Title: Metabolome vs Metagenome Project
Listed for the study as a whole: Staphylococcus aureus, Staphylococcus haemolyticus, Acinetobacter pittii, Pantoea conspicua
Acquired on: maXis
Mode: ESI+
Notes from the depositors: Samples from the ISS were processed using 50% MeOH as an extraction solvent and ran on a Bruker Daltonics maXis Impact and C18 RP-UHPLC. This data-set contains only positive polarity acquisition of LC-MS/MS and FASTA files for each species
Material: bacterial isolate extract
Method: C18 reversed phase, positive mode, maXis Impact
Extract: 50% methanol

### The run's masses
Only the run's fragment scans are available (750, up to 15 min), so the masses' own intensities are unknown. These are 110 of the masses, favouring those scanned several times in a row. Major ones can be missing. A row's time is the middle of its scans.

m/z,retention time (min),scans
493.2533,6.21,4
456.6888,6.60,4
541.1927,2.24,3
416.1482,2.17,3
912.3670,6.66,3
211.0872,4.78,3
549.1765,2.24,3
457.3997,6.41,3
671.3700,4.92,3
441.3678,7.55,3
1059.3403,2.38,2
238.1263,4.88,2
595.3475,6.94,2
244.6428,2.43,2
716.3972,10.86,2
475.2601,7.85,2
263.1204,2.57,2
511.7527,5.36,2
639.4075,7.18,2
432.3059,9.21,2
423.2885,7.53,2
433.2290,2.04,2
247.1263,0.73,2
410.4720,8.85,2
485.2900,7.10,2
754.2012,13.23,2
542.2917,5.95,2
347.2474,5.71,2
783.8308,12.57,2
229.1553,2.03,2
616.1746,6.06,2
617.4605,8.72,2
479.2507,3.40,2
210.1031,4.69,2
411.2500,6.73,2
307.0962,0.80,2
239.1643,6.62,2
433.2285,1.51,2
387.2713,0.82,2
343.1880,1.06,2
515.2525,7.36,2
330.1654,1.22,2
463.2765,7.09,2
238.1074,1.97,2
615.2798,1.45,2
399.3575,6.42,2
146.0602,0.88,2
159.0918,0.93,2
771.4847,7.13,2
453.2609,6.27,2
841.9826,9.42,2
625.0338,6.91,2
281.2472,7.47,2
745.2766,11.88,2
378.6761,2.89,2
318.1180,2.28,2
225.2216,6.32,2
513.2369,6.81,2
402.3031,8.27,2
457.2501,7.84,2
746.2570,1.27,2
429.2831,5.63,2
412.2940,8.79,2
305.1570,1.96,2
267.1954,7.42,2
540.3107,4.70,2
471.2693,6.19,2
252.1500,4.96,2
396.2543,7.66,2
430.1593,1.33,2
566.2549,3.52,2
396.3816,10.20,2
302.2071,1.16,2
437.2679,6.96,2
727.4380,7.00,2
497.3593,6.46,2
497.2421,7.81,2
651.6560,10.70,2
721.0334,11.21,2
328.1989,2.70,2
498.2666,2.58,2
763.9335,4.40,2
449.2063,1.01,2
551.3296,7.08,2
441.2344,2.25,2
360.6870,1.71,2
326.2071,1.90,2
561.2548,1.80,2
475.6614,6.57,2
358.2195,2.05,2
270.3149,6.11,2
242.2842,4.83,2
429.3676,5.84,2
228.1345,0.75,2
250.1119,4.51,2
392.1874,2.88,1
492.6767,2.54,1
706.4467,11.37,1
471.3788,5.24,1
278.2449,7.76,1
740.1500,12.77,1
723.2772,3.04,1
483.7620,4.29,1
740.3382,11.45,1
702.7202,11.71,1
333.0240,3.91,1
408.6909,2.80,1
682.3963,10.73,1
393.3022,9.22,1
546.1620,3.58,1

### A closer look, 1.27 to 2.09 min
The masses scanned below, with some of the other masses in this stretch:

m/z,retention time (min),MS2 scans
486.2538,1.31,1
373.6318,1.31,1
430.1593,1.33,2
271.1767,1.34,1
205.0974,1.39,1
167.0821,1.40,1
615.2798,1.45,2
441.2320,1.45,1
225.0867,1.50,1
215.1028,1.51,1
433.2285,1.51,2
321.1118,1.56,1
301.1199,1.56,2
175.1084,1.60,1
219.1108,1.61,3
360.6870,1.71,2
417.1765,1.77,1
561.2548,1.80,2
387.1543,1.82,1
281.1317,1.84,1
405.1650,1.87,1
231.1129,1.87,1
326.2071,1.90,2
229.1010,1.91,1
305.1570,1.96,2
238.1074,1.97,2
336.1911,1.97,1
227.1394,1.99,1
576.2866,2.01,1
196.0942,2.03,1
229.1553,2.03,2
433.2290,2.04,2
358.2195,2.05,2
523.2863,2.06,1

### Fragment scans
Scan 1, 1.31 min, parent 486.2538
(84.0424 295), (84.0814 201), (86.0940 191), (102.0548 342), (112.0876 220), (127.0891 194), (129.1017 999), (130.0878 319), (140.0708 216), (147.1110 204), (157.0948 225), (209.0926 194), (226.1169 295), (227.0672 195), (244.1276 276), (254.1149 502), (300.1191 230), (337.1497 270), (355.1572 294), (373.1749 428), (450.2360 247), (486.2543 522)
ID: Low-mass fragments fit 140.0708 C7H10NO2+, 102.0548 C4H8NO2+, 84.0814 C5H10N+. Possible markers: 84.0814 (lysine or pipecolate immonium). No confident formula. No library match.

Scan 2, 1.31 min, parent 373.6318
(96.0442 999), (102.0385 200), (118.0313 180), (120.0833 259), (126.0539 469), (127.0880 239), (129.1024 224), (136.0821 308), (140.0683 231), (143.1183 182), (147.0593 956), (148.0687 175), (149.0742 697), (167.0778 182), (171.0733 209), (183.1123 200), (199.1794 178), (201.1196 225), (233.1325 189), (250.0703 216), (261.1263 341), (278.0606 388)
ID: Low-mass fragments fit 143.1183 C7H15N2O+, 129.1024 C6H13N2O+. No confident formula. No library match.

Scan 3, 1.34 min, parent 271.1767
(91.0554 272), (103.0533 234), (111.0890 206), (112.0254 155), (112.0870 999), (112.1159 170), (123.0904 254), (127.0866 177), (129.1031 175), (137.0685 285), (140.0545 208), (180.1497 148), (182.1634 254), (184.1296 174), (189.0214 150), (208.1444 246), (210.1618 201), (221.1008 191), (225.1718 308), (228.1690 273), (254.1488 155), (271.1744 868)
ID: Losses from the precursor: NH3 to 254.1488, CH2O2 to 225.1718. Ion formula probably C12H23N4O3+.

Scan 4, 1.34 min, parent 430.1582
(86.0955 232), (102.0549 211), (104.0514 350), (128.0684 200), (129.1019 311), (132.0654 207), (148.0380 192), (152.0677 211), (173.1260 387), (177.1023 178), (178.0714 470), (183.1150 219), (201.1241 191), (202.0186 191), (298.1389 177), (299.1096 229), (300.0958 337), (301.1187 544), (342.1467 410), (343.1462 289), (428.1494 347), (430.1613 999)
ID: Low-mass fragments fit 132.0654 C5H10NO3+, 102.0549 C4H8NO2+, 86.0955 C5H12N+. Possible markers: 86.0955 (leucine or isoleucine immonium). No confident formula. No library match.

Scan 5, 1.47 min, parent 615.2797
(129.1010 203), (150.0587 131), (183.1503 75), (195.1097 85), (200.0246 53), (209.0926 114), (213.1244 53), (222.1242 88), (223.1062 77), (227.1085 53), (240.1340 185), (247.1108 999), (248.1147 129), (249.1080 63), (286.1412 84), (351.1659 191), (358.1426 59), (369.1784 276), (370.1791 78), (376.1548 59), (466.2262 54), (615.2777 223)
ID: Ion C26H43N6O9S+, likely [M+H]+ of C26H42N6O9S; structure open. Likely class: Polypeptides.
Chance of each structure for C26H42N6O9S [M+H]+:
  CSCCC(NC(=O)C1CCCN1C(=O)C(CCC(=O)O)NC(=O)C(CCCCN)NC(=O)C1CCC(=O)N1)C(=O)O (in silico) (23%)
  not listed (77%)

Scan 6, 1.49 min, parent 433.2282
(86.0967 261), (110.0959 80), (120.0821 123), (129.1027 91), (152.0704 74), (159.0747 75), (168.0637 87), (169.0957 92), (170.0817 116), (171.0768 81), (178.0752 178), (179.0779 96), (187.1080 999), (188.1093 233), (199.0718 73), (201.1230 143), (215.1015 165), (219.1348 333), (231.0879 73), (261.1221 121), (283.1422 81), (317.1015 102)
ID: Ion formula probably C18H33N4O8+. The call may need more than this one scan.

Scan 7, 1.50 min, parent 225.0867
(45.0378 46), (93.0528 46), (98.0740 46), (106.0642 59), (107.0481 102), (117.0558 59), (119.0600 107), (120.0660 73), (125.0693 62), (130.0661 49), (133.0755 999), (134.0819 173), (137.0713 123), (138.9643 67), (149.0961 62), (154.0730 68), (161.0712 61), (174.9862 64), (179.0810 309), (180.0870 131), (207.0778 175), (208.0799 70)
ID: Ion C10H13N2O4+, likely [M+H]+ of C10H12N2O4; structure open.
Chance of each structure for C10H12N2O4 [M+H]+:
  3-[5-(2-carboxyethyl)pyrazin-2-yl]propanoic acid, O=C(O)CCc1cnc(CCC(=O)O)cn1 (21%)
  not listed (79%)

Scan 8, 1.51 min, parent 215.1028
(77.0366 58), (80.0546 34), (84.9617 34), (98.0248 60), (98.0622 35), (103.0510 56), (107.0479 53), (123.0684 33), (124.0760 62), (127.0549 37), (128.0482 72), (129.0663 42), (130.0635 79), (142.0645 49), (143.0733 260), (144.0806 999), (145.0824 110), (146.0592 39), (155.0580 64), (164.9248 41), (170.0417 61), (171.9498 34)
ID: Low-mass fragments fit 124.0760 C7H10NO+. No confident formula. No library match.

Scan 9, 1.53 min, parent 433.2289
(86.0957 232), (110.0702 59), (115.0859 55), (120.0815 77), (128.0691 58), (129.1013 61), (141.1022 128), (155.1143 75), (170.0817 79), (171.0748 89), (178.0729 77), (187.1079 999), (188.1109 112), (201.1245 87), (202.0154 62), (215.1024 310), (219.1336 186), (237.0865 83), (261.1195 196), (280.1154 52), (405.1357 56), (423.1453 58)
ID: Low-mass fragments fit 170.0817 C8H12NO3+, 120.0815 C8H10N+, 115.0859 C5H11N2O+, 86.0957 C5H12N+. Possible markers: 86.0957 (leucine or isoleucine immonium). No confident formula. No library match.

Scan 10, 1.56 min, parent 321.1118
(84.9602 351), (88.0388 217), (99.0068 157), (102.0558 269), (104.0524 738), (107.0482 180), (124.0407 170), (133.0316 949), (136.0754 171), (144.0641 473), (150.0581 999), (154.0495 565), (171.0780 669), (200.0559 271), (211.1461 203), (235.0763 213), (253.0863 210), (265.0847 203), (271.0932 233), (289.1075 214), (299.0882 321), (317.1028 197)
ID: Ion C12H21N2O6S+, likely [M+H]+ of C12H20N2O6S; structure open. Likely class: Carboxylic acids and derivatives.

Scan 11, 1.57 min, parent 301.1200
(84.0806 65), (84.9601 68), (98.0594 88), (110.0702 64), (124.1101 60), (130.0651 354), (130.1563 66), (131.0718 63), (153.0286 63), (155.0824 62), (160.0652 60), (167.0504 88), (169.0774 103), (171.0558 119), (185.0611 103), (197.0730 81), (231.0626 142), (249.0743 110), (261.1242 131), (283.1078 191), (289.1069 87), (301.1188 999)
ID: Losses from the precursor: H2O to 283.1078, C5H8O4 to 169.0774. Low-mass fragments fit 153.0286 C6H5N2O3+, 130.0651 C9H8N+, 84.0806 C5H10N+. Possible markers: 130.0651 (indole methylene), 84.0806 (lysine or pipecolate immonium). No confident formula. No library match.

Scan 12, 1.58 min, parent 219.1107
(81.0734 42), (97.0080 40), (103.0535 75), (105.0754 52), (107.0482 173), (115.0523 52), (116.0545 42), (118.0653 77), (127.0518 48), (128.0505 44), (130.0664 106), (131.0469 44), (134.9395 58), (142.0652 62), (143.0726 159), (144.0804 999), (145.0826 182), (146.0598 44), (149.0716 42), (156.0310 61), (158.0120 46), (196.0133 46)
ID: Low-mass fragments fit 144.0804 C10H10N+, 103.0535 C8H7+. No confident formula. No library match.

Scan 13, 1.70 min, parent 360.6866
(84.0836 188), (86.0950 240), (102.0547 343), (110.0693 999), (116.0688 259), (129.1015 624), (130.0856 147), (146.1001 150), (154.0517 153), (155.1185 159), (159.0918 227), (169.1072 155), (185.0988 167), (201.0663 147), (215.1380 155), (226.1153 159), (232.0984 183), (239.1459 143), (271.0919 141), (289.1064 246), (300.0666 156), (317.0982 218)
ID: Low-mass fragments fit 155.1185 C8H15N2O+, 102.0547 C4H8NO2+. No confident formula. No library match.

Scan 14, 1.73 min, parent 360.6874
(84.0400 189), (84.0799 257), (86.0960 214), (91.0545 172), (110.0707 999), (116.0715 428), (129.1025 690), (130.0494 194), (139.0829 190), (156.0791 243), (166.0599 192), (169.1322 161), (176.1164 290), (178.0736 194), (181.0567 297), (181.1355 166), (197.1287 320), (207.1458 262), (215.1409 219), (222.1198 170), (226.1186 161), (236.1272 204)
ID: Low-mass fragments fit 130.0494 C5H8NO3+, 129.1025 C6H13N2O+, 110.0707 C5H8N3+, 86.0960 C5H12N+, 84.0799 C5H10N+. Possible markers: 110.0707 (histidine immonium), 86.0960 (leucine or isoleucine immonium), 84.0799 (lysine or pipecolate immonium). No confident formula. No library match.

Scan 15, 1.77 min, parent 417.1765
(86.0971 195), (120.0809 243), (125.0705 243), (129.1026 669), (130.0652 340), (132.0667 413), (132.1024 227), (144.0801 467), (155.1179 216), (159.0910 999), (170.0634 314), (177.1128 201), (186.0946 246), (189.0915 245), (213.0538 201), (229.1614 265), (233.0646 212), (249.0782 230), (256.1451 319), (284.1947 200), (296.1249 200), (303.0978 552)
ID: Low-mass fragments fit 159.0910 C10H11N2+, 144.0801 C10H10N+, 130.0652 C9H8N+, 129.1026 C6H13N2O+, 120.0809 C8H10N+. Possible markers: 159.0910 (tryptophan immonium), 130.0652 (indole methylene), 120.0809 (phenylalanine immonium). Ranked ion formulas (unconfirmed): C20H25N4O6+ 0.22. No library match.

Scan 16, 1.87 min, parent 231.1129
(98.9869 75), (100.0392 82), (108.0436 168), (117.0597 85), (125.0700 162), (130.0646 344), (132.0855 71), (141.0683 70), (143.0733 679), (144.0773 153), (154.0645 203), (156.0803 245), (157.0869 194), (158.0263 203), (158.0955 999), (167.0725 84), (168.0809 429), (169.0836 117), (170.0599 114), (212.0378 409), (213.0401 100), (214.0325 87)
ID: C13H14N2O2, [M+H]+: Tetrahydroharman-3-carboxylic acid or an isomer (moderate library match). CC1NC(C(=O)O)Cc2c1[nH]c1ccccc21. Class: Harmala alkaloids.

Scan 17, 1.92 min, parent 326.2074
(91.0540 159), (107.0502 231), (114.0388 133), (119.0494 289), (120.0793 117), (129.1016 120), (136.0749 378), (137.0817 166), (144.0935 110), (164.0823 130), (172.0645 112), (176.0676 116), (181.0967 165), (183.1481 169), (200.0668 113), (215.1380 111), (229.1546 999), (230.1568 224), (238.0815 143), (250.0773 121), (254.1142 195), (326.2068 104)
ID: Ion formula probably C16H28N3O4+.
Chance of each structure for C16H27N3O4 [M+H]+:
  CC(C)C(NC(=O)C1CCN(C(=O)C2CCCN2)CC1)C(=O)O (21%)
  Pro-Ile-Pro, CCC(C)C(NC(=O)C1CCCN1)C(=O)N1CCCC1C(=O)O (5%)
  Pro-Pro-Ile, CCC(C)C(NC(=O)C1CCCN1C(=O)C1CCCN1)C(=O)O (4%)
  Pro-Leu-Pro, CC(C)CC(NC(=O)C1CCCN1)C(=O)N1CCCC1C(=O)O (4%)
  not listed (66%)

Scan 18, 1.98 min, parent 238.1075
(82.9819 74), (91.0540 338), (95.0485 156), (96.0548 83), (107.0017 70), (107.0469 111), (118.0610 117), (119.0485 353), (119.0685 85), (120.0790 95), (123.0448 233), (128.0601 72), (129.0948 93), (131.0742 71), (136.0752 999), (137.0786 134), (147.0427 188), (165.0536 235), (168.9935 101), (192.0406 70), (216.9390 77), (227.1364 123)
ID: [M+H]+ of C12H15NO4; a weak lead is 3-(4-hydroxyphenyl)-2-(propanoylamino)propanoic acid, CCC(=O)NC(Cc1ccc(O)cc1)C(=O)O or something close to it. Likely class: Carboxylic acids and derivatives.
Chance of each structure for C12H15NO4 [M+H]+:
  3-(4-hydroxyphenyl)-2-(propanoylamino)propanoic acid, CCC(=O)NC(Cc1ccc(O)cc1)C(=O)O (22%)
  methyl (2S)-2-acetamido-3-(4-hydroxyphenyl)propanoate, COC(=O)C(Cc1ccc(O)cc1)NC(C)=O (4%)
  not listed (74%)

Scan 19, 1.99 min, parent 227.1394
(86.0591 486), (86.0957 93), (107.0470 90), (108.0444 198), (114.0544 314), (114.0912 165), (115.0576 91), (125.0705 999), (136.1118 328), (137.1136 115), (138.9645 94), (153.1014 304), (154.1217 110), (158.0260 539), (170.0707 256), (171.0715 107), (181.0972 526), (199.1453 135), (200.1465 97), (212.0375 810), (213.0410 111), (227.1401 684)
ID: Fragment formulas: 181.0972 C9H13N2O2+, 136.1118 C9H14N+, 125.0705 C6H9N2O+, 86.0591 C4H8NO+. Ion C11H19N2O3+, likely [M+H]+ of C11H18N2O3; structure open. Likely class: Carboxylic acids and derivatives.

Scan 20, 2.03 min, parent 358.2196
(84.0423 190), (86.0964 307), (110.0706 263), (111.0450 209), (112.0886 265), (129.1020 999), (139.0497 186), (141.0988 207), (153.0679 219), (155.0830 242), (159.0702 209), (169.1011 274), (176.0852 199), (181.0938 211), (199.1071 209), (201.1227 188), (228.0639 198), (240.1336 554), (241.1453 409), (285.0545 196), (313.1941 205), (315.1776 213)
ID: Low-mass fragments fit 169.1011 C13H13+, 139.0497 C6H7N2O2+, 110.0706 C5H8N3+, 86.0964 C5H12N+. Possible markers: 110.0706 (histidine immonium), 86.0964 (leucine or isoleucine immonium). No confident formula. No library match.

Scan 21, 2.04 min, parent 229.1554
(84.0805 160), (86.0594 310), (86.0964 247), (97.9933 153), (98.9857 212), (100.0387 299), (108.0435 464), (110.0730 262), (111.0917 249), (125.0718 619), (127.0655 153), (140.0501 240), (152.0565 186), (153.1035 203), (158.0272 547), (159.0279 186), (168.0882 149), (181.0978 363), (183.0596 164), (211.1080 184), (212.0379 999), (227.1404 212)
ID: Ion formula probably C11H21N2O3+. The call may need more than this one scan. Much of the strong signal is not assigned to this ion.

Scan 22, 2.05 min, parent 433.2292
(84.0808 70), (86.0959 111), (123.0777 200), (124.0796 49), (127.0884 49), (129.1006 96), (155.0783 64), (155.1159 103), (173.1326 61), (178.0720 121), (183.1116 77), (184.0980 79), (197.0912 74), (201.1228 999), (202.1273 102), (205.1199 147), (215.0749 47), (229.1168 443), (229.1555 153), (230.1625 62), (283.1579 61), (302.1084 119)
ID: Low-mass fragments fit 173.1326 C13H17+, 86.0959 C5H12N+, 84.0808 C5H10N+. No confident formula. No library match.

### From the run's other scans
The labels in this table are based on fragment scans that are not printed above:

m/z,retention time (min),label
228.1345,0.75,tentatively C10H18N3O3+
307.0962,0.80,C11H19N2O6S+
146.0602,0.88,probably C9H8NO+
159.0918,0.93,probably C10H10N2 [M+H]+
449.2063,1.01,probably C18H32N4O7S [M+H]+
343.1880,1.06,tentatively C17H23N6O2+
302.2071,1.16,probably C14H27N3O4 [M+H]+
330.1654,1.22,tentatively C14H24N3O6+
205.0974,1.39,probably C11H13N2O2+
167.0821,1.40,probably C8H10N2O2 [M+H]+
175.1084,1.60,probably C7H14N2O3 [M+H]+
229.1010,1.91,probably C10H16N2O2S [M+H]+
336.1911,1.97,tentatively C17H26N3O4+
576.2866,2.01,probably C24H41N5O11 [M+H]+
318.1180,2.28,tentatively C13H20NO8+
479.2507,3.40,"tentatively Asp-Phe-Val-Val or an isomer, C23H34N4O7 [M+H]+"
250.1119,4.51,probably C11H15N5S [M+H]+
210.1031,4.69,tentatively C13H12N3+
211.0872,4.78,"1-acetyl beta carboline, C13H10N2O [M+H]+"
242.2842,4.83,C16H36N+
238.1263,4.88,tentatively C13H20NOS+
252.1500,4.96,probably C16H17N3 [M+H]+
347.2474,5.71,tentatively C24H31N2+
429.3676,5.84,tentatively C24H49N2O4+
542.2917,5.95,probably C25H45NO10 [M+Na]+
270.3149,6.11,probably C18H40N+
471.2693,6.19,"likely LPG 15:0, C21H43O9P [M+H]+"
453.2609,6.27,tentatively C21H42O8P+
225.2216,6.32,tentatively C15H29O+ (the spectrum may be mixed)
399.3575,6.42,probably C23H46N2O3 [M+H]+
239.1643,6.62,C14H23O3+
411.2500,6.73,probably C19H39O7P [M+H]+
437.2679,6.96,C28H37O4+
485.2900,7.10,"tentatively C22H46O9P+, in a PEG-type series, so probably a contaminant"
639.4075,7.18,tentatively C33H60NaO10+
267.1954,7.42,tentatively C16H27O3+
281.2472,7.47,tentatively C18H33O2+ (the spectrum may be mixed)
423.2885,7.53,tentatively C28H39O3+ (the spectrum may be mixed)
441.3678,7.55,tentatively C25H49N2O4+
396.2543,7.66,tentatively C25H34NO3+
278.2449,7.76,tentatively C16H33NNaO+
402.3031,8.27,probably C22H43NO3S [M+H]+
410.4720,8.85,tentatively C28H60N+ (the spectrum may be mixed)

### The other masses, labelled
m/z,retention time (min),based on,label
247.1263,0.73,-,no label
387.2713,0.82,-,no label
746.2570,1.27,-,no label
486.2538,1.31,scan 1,no label
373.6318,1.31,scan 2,no label
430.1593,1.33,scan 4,no label
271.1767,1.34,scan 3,tentatively C12H23N4O3+
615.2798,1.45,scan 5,probably C26H42N6O9S [M+H]+
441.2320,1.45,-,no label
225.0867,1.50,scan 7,probably C10H12N2O4 [M+H]+
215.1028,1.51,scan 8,no label
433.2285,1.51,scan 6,tentatively C18H33N4O8+
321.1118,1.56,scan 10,probably C12H20N2O6S [M+H]+
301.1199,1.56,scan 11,no label
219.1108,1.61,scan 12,no label
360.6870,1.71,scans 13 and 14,no label
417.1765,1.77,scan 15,no label
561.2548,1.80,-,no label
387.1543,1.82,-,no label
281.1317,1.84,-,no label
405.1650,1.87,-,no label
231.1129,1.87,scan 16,"tentatively Tetrahydroharman-3-carboxylic acid or an isomer, C13H14N2O2 [M+H]+"
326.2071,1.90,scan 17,tentatively C16H28N3O4+
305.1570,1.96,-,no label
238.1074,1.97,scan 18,"tentatively 3-(4-hydroxyphenyl)-2-(propanoylamino)propanoic acid or an isomer, C12H15NO4 [M+H]+"
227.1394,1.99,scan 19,probably C11H18N2O3 [M+H]+
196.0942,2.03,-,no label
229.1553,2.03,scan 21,tentatively C11H21N2O3+ (the spectrum may be mixed)
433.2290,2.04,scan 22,no label
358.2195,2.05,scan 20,no label
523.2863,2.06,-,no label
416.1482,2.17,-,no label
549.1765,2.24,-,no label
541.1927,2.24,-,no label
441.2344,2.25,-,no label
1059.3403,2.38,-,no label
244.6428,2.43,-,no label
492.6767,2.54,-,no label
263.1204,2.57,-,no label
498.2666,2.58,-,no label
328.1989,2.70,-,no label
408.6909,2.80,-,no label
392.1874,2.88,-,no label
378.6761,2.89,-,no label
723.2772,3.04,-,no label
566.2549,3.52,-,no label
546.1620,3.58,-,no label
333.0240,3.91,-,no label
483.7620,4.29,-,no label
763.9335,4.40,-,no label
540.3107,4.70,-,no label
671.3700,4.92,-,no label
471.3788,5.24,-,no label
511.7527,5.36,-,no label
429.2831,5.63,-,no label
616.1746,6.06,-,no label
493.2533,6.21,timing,probably [M+Na]+ of the molecule that gives 471.2693 (likely LPG 15:0)
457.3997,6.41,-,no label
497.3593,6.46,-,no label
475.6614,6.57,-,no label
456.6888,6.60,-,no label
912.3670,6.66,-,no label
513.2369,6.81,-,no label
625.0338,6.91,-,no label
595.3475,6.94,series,"likely an ethoxylated polymer, one of a series 44.026 Da apart in neutral mass"
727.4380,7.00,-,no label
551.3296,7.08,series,"likely an ethoxylated polymer, one of a series 44.026 Da apart in neutral mass"
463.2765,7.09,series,"likely an ethoxylated polymer, one of a series 44.026 Da apart in neutral mass"
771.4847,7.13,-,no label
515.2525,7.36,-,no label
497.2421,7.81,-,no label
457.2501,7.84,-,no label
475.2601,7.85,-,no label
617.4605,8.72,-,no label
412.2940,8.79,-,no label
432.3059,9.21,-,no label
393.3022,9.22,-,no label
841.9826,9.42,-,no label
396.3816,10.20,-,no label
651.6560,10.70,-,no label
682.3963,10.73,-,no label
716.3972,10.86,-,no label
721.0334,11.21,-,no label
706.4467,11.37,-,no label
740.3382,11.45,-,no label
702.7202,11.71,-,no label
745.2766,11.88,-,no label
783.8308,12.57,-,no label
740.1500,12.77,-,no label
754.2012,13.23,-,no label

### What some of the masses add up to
- At 6.19 min, 2 masses probably come from one molecule, likely LPG 15:0 (C21H43O9P): 471.2693 [M+H]+ and 493.2533 [M+Na]+.